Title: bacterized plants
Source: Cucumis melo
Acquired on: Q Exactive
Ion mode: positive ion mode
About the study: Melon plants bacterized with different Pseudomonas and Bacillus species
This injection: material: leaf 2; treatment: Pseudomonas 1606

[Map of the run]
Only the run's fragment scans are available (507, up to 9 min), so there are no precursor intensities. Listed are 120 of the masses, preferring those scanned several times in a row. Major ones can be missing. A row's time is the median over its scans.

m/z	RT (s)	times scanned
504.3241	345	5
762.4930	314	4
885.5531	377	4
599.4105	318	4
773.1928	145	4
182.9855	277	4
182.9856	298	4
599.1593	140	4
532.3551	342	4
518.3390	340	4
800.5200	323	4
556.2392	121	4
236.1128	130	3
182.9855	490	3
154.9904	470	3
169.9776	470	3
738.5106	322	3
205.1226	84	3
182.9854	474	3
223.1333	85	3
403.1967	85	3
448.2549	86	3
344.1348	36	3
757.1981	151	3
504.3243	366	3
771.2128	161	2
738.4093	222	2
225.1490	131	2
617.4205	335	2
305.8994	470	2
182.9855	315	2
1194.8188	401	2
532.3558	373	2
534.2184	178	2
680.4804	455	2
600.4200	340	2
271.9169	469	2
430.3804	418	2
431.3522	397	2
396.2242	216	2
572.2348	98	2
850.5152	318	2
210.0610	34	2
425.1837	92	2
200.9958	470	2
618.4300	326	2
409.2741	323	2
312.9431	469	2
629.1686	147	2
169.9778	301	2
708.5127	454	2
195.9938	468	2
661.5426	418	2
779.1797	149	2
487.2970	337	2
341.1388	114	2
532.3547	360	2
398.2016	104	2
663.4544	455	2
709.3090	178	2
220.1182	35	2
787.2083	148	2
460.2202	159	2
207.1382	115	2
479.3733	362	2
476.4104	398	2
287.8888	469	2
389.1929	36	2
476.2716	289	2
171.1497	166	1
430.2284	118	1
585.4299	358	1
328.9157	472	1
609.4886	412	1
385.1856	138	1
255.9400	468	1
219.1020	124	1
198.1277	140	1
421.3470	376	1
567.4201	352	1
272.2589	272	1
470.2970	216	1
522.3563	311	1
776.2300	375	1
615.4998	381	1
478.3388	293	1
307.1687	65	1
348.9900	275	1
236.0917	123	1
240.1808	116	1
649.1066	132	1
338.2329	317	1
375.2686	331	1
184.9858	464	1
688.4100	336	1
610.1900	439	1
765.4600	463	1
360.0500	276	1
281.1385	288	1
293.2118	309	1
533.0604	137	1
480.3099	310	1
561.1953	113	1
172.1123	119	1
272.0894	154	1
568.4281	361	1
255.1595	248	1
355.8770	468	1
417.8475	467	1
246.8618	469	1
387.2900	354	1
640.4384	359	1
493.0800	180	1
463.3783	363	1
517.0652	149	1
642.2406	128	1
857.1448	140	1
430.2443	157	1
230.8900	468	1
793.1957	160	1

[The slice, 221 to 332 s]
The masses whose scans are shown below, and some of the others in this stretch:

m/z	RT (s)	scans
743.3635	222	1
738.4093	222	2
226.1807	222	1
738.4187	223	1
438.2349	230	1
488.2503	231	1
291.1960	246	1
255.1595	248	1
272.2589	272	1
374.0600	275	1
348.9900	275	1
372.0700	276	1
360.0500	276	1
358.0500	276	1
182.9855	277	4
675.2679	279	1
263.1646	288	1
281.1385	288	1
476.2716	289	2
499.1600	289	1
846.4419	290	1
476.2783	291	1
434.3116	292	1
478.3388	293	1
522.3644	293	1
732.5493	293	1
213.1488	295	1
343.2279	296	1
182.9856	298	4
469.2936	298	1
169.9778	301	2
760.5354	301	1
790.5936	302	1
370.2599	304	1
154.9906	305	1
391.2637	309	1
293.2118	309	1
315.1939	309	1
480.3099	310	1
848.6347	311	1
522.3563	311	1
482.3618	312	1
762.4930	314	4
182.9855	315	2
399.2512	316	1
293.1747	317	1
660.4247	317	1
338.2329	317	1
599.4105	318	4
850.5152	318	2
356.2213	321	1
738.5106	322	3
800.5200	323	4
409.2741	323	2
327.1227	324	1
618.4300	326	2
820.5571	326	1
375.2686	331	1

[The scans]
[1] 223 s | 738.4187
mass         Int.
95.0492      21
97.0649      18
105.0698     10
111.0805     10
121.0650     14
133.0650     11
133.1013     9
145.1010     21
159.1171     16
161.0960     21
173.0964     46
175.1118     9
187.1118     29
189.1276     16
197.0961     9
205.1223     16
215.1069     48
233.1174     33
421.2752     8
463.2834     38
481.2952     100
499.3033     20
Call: By mass alone: 159.1171 C12H15+, 145.1010 C11H13+, 133.1013 C10H13+, 121.0650 C8H9O+, 105.0698 C8H9+, 97.0649 C6H9O+.

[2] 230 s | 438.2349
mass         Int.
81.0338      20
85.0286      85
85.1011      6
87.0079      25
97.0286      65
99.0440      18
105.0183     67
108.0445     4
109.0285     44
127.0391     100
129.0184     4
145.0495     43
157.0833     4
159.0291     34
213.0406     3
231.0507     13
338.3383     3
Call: Ion formula probably C19H36NO10+.
Assigned peaks: m/z 81.0338 C5H5O+; m/z 85.0286 C4H5O2+; m/z 85.1011 C6H13+; m/z 87.0079 C3H3O3+; m/z 97.0286 C5H5O2+; m/z 99.0440 C5H7O2+; m/z 105.0183 C3H5O4+; m/z 109.0285 C6H5O2+; m/z 127.0391 C6H7O3+; m/z 145.0495 C6H9O4+; m/z 159.0291 C6H7O5+; m/z 231.0507 C9H11O7+

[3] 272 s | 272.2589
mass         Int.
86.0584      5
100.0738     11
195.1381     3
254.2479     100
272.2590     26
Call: C16H34NO2+; most likely C16H33NO2 as [M+H]+. No structure assigned.
Ranked candidates for C16H33NO2 [M+H]+: CCCCCCCCCCCCN1CCOC(O)C1 (in silico) (11%); not listed (89%)
Assigned peaks: m/z 254.2479 C16H32NO+ (H2O lost); m/z 272.2590 C16H34NO2+ (precursor)

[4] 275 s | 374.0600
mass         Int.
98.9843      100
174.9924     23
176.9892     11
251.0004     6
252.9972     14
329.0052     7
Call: Tentative formulas, best first: C12H18NNaO9P+ 0.17.

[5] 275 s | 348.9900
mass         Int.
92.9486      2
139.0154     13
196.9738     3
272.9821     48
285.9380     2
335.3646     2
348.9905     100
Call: Likely Tris(1-chloro-2-propyl)phosphate, CC(CCl)OP(=O)(OC(C)CCl)OC(C)CCl or a close isomer (C9H18Cl3O4P, [M+Na]+). Likely class: Organic phosphoric acids and derivatives.
Ranked candidates for C9H18Cl3O4P [M+Na]+: Tris(1-chloro-2-propyl)phosphate, CC(CCl)OP(=O)(OC(C)CCl)OC(C)CCl (48%); Tris(3-chloropropyl) phosphate, O=P(OCCCCl)(OCCCCl)OCCCCl (7%); bis(1-chloropropan-2-yl) 2-chloropropyl phosphate, CC(Cl)COP(=O)(OC(C)CCl)OC(C)CCl (6%); Tris(2-chloropropyl) phosphate, CC(Cl)COP(=O)(OCC(C)Cl)OCC(C)Cl (6%); not listed (33%)

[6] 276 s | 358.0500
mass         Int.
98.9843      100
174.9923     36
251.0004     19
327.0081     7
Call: Ion formula probably C10H24Cl3NO4P+. Likely class: Organic phosphoric acids and derivatives.
Ranked candidates for C10H20Cl3O4P [M+NH4]+: CC(CCl)OP(=O)(OC(C)CCl)OC(C)CCCl (in silico) (6%); O=P(OCCCCl)(OCCCCl)OCCCCCl (in silico) (5%); CCC(Cl)COP(=O)(OCC(C)Cl)OCC(C)Cl (in silico) (5%); not listed (84%)
Assigned peaks: m/z 327.0081 C9H19Cl3O4P+ (CH5N lost)

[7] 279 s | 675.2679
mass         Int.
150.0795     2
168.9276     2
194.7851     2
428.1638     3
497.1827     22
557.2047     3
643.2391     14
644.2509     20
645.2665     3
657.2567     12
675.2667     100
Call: Precursor loses H2O to 657.2567, CH4O to 643.2391. Tentative formulas, best first: C35H39N4O10+ 0.16.

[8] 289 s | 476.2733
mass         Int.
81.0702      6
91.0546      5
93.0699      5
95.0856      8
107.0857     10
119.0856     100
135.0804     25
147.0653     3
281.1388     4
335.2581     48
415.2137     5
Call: By mass alone: 119.0856 C9H11+, 107.0857 C8H11+, 95.0856 C7H11+, 81.0702 C6H9+.

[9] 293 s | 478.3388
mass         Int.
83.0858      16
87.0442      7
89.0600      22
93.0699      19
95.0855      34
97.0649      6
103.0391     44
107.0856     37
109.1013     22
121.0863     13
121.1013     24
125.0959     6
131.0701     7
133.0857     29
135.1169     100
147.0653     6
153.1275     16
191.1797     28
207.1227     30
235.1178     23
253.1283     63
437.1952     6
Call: C24H48NO8+; most likely C24H44O8 as [M+NH4]+. No structure assigned. A better scan would help confirm this.
Ranked candidates for C24H44O8 [M+NH4]+: O=C(CCCCCCCC=CCCCCCCCC(=O)OCC(O)CO)OCC(O)CO (in silico) (6%); bis(1,3-dihydroxypropan-2-yl) (Z)-octadec-9-enedioate, O=C(CCCCCCCC=CCCCCCCCC(=O)OC(CO)CO)OC(CO)CO (5%); not listed (89%)
Assigned peaks: m/z 83.0858 C6H11+; m/z 87.0442 C4H7O2+; m/z 89.0600 C4H9O2+; m/z 93.0699 C7H9+; m/z 95.0855 C7H11+; m/z 97.0649 C6H9O+; m/z 103.0391 C4H7O3+; m/z 107.0856 C8H11+; m/z 109.1013 C8H13+; m/z 121.0863 C5H13O3+; m/z 121.1013 C9H13+; m/z 125.0959 C8H13O+; m/z 131.0701 C6H11O3+; m/z 133.0857 C6H13O3+; m/z 135.1169 C10H15+; m/z 147.0653 C6H11O4+; m/z 153.1275 C10H17O+; m/z 191.1797 C14H23+; m/z 207.1227 C9H19O5+; m/z 235.1178 C10H19O6+; m/z 253.1283 C10H21O7+

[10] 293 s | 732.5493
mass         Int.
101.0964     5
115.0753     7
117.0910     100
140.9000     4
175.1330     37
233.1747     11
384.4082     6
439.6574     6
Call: [M+NH4]+ of C36H74O13, probably PPG (12), CC(O)COC(C)COC(C)COC(C)COC(C)COC(C)COC(C)COC(C)COC(C)COC(C)COC(C)COC(C)CO. Likely class: Organooxygen compounds.
Ranked candidates for C36H74O13 [M+NH4]+: PPG (12), CC(O)COC(C)COC(C)COC(C)COC(C)COC(C)COC(C)COC(C)COC(C)COC(C)COC(C)COC(C)CO (88%); not listed (12%)
Assigned peaks: m/z 101.0964 C6H13O+; m/z 115.0753 C6H11O2+; m/z 117.0910 C6H13O2+; m/z 175.1330 C9H19O3+; m/z 233.1747 C12H25O4+

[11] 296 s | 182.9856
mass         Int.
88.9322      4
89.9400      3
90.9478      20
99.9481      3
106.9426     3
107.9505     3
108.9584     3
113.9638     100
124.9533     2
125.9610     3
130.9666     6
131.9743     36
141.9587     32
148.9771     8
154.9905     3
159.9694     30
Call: Likely inorganic or metal-containing ion.

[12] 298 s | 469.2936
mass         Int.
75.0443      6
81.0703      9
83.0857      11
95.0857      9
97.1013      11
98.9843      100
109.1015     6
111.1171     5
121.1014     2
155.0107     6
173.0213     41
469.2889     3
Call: Tentatively the lipid LPG O-16:1 (C22H45O8P, [M+H]+).
Assigned peaks: m/z 75.0443 C3H7O2+; m/z 81.0703 C6H9+; m/z 83.0857 C6H11+; m/z 95.0857 C7H11+; m/z 97.1013 C7H13+; m/z 98.9843 H4O4P+; m/z 109.1015 C8H13+; m/z 111.1171 C8H15+; m/z 155.0107 C3H8O5P+; m/z 173.0213 C3H10O6P+; m/z 469.2889 C22H46O8P+ (precursor)

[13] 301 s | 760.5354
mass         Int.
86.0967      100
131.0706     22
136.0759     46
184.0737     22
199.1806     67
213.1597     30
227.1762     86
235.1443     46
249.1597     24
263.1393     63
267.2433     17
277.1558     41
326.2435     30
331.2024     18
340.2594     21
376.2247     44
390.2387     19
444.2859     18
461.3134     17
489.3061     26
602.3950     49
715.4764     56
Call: Precursor loses C2H7N to 715.4764. By mass alone: 136.0759 C8H10NO+, 131.0706 C6H11O3+, 86.0967 C5H12N+.

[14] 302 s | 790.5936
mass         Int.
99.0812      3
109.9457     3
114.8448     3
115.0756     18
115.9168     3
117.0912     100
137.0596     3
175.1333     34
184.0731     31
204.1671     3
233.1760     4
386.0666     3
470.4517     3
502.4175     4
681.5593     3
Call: By mass alone: 117.0912 C6H13O2+, 115.0756 C6H11O2+.

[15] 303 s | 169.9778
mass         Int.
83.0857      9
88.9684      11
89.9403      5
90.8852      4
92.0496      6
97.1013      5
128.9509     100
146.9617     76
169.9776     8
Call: Likely inorganic or metal-containing ion.

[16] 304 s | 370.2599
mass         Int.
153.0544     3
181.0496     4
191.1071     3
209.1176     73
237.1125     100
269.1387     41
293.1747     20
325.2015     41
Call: Ion formula probably C20H36NO5+.
Assigned peaks: m/z 181.0496 C9H9O4+; m/z 209.1176 C12H17O3+; m/z 269.1387 C14H21O5+; m/z 293.1747 C17H25O4+; m/z 325.2015 C18H29O5+ (C2H7N lost)

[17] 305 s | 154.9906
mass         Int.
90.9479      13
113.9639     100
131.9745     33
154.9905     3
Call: Likely inorganic or metal-containing ion.

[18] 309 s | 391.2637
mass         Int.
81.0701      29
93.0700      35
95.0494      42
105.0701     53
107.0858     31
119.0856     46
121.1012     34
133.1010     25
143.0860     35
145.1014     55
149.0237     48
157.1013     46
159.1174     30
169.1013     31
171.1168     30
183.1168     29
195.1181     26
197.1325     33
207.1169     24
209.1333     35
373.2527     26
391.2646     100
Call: Ion formula probably C27H35O2+. A better scan would help confirm this.
Assigned peaks: m/z 81.0701 C6H9+; m/z 93.0700 C7H9+; m/z 95.0494 C6H7O+; m/z 105.0701 C8H9+; m/z 107.0858 C8H11+; m/z 119.0856 C9H11+; m/z 121.1012 C9H13+; m/z 133.1010 C10H13+; m/z 143.0860 C11H11+; m/z 145.1014 C11H13+; m/z 157.1013 C12H13+; m/z 159.1174 C12H15+; m/z 169.1013 C13H13+; m/z 171.1168 C13H15+; m/z 183.1168 C14H15+; m/z 197.1325 C15H17+; m/z 207.1169 C16H15+; m/z 209.1333 C16H17+; m/z 373.2527 C27H33O+ (H2O lost); m/z 391.2646 C27H35O2+ (precursor)

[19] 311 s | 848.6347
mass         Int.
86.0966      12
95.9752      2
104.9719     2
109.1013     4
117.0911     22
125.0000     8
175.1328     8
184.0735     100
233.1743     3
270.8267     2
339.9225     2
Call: By mass alone: 117.0911 C6H13O2+, 86.0966 C5H12N+.

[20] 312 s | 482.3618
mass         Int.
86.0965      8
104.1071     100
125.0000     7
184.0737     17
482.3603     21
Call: Probably LPC O-16:0, C24H52NO6P, as [M+H]+.
Assigned peaks: m/z 86.0965 C5H12N+; m/z 104.1071 C5H14NO+; m/z 125.0000 C2H6O4P+; m/z 184.0737 C5H15NO4P+; m/z 482.3603 C24H53NO6P+ (precursor)

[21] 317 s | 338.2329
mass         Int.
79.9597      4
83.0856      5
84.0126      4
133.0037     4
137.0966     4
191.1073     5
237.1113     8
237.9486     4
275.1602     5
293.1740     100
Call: Composition C19H32NO4+; not identified further. A better scan would help confirm this.
Assigned peaks: m/z 83.0856 C6H11+; m/z 137.0966 C9H13O+; m/z 191.1073 C12H15O2+; m/z 237.1113 C13H17O4+; m/z 293.1740 C17H25O4+ (C2H7N lost)

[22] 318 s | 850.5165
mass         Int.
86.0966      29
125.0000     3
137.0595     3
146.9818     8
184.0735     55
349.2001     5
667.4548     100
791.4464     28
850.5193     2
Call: C44H78NNaO11P+; most likely C44H78NO11P as [M+Na]+. No structure assigned.
Assigned peaks: m/z 86.0966 C5H12N+; m/z 146.9818 C2H5NaO4P+; m/z 791.4464 C41H69NaO11P+ (C3H9N lost); m/z 850.5193 C44H78NNaO11P+ (precursor)

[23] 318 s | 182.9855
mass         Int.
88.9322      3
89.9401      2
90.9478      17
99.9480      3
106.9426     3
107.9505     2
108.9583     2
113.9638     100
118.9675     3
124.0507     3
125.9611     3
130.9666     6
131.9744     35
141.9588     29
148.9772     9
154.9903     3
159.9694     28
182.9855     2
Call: Likely inorganic or metal-containing ion.

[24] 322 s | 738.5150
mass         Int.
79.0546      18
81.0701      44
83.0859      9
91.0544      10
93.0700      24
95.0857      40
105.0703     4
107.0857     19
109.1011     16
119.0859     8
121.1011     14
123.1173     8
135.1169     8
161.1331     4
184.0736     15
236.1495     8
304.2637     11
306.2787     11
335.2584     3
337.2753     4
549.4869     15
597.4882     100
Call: Tentative formulas, best first: C41H72NO10+ 0.67. Under C41H72NO10+: assigned ions: 597.4882 C39H65O4+, 549.4869 C35H65O4+, 337.2753 C21H37O3+, 306.2787 C20H36NO+, 304.2637 C20H34NO+, 236.1495 C10H22NO5+, 161.1331 C12H17+, 135.1169 C10H15+, 123.1173 C9H15+, 121.1011 C9H13+, 119.0859 C9H11+, 109.1011 C8H13+, 107.0857 C8H11+, 105.0703 C8H9+, 95.0857 C7H11+, 93.0700 C7H9+, 91.0544 C7H7+, 83.0859 C6H11+, 81.0701 C6H9+, 79.0546 C6H7+.

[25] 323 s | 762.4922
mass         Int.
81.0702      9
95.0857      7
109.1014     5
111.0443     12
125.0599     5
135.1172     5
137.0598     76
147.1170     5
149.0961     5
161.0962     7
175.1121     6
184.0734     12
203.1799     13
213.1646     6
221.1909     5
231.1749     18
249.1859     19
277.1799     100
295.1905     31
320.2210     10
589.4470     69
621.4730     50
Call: Precursor loses C2H8NO4P to 621.4730. By mass alone: 147.1170 C11H15+, 111.0443 C6H7O2+, 109.1014 C8H13+, 95.0857 C7H11+, 81.0702 C6H9+.

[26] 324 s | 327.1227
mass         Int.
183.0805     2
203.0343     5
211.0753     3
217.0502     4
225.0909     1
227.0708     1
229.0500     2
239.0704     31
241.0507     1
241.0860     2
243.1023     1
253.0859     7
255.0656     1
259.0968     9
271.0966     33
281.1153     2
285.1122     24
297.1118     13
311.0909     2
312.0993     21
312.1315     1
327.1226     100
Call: C19H19O5+; most likely C19H18O5 as [M+H]+. No structure assigned.
Assigned peaks: m/z 183.0805 C13H11O+; m/z 203.0343 C11H7O4+; m/z 211.0753 C14H11O2+; m/z 217.0502 C12H9O4+; m/z 229.0500 C13H9O4+ (C6H10O lost); m/z 239.0704 C15H11O3+ (C4H8O2 lost); m/z 241.0860 C15H13O3+ (C4H6O2 lost); m/z 253.0859 C16H13O3+ (C3H6O2 lost); m/z 259.0968 C15H15O4+ (C4H4O lost); m/z 271.0966 C16H15O4+ (C3H4O lost); m/z 285.1122 C17H17O4+ (C2H2O lost); m/z 297.1118 C18H17O4+ (CH2O lost); m/z 311.0909 C18H15O5+ (CH4 lost); m/z 312.0993 C18H16O5+•; m/z 327.1226 C19H19O5+ (precursor)

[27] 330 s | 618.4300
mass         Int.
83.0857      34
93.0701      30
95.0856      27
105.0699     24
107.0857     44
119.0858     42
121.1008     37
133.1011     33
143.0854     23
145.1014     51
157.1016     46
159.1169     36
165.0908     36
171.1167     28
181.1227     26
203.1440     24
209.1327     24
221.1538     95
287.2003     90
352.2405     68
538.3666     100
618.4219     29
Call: By mass alone: 171.1167 C13H15+, 159.1169 C12H15+, 157.1016 C12H13+, 145.1014 C11H13+, 143.0854 C11H11+, 133.1011 C10H13+, 121.1008 C9H13+, 119.0858 C9H11+, 107.0857 C8H11+, 105.0699 C8H9+, 95.0856 C7H11+, 93.0701 C7H9+, 83.0857 C6H11+. Tentative formulas, best first: C36H61NO5P+ 0.14; C43H56NO2+ 0.12.

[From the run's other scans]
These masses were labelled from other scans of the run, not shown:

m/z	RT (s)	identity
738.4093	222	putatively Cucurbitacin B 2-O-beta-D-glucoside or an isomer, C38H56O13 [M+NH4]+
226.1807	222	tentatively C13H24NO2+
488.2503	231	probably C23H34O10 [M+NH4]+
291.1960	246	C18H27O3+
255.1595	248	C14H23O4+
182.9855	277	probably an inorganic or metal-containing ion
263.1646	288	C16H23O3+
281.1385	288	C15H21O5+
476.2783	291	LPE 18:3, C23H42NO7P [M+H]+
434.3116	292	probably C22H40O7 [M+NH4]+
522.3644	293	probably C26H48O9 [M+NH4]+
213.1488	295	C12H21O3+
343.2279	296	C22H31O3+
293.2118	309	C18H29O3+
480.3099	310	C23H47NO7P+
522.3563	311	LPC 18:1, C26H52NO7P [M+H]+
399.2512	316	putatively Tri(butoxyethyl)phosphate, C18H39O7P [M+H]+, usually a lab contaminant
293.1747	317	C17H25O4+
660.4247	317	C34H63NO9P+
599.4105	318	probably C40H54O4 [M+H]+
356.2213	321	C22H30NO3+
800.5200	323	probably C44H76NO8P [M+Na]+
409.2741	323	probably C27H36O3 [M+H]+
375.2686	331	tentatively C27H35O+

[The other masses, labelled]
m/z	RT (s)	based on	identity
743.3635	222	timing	probably [M+Na]+ of the molecule that gives 738.4093 (putatively Cucurbitacin B 2-O-beta-D-glucoside or an isomer)
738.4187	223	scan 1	no label
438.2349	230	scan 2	tentatively C19H36NO10+
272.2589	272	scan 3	probably C16H33NO2 [M+H]+
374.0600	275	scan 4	no label
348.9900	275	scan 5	likely Tris(1-chloro-2-propyl)phosphate or an isomer, C9H18Cl3O4P [M+Na]+, usually a lab contaminant
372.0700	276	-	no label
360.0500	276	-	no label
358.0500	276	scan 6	tentatively C10H24Cl3NO4P+
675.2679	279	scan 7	no label
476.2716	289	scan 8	no label
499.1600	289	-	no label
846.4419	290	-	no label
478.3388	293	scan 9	probably C24H44O8 [M+NH4]+
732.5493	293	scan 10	likely PPG (12), C36H74O13 [M+NH4]+, usually a lab contaminant
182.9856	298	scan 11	probably an inorganic or metal-containing ion
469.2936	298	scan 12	tentatively LPG O-16:1, C22H45O8P [M+H]+
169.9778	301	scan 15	probably an inorganic or metal-containing ion
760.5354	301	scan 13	no label
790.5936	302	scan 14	no label
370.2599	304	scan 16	tentatively C20H36NO5+
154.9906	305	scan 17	probably an inorganic or metal-containing ion
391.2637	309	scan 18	tentatively C27H35O2+
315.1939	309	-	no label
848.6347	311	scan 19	no label
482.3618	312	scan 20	likely LPC O-16:0, C24H52NO6P [M+H]+
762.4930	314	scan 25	no label
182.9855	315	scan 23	probably an inorganic or metal-containing ion
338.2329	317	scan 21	probably C19H32NO4+
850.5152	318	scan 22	probably C44H78NO11P [M+Na]+
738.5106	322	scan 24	no label
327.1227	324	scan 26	probably C19H18O5 [M+H]+
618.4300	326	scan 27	no label
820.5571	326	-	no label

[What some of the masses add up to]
- At 222 s, 2 masses probably come from one molecule, putatively Cucurbitacin B 2-O-beta-D-glucoside or an isomer (C38H56O13): 738.4093 [M+NH4]+ and 743.3635 [M+Na]+.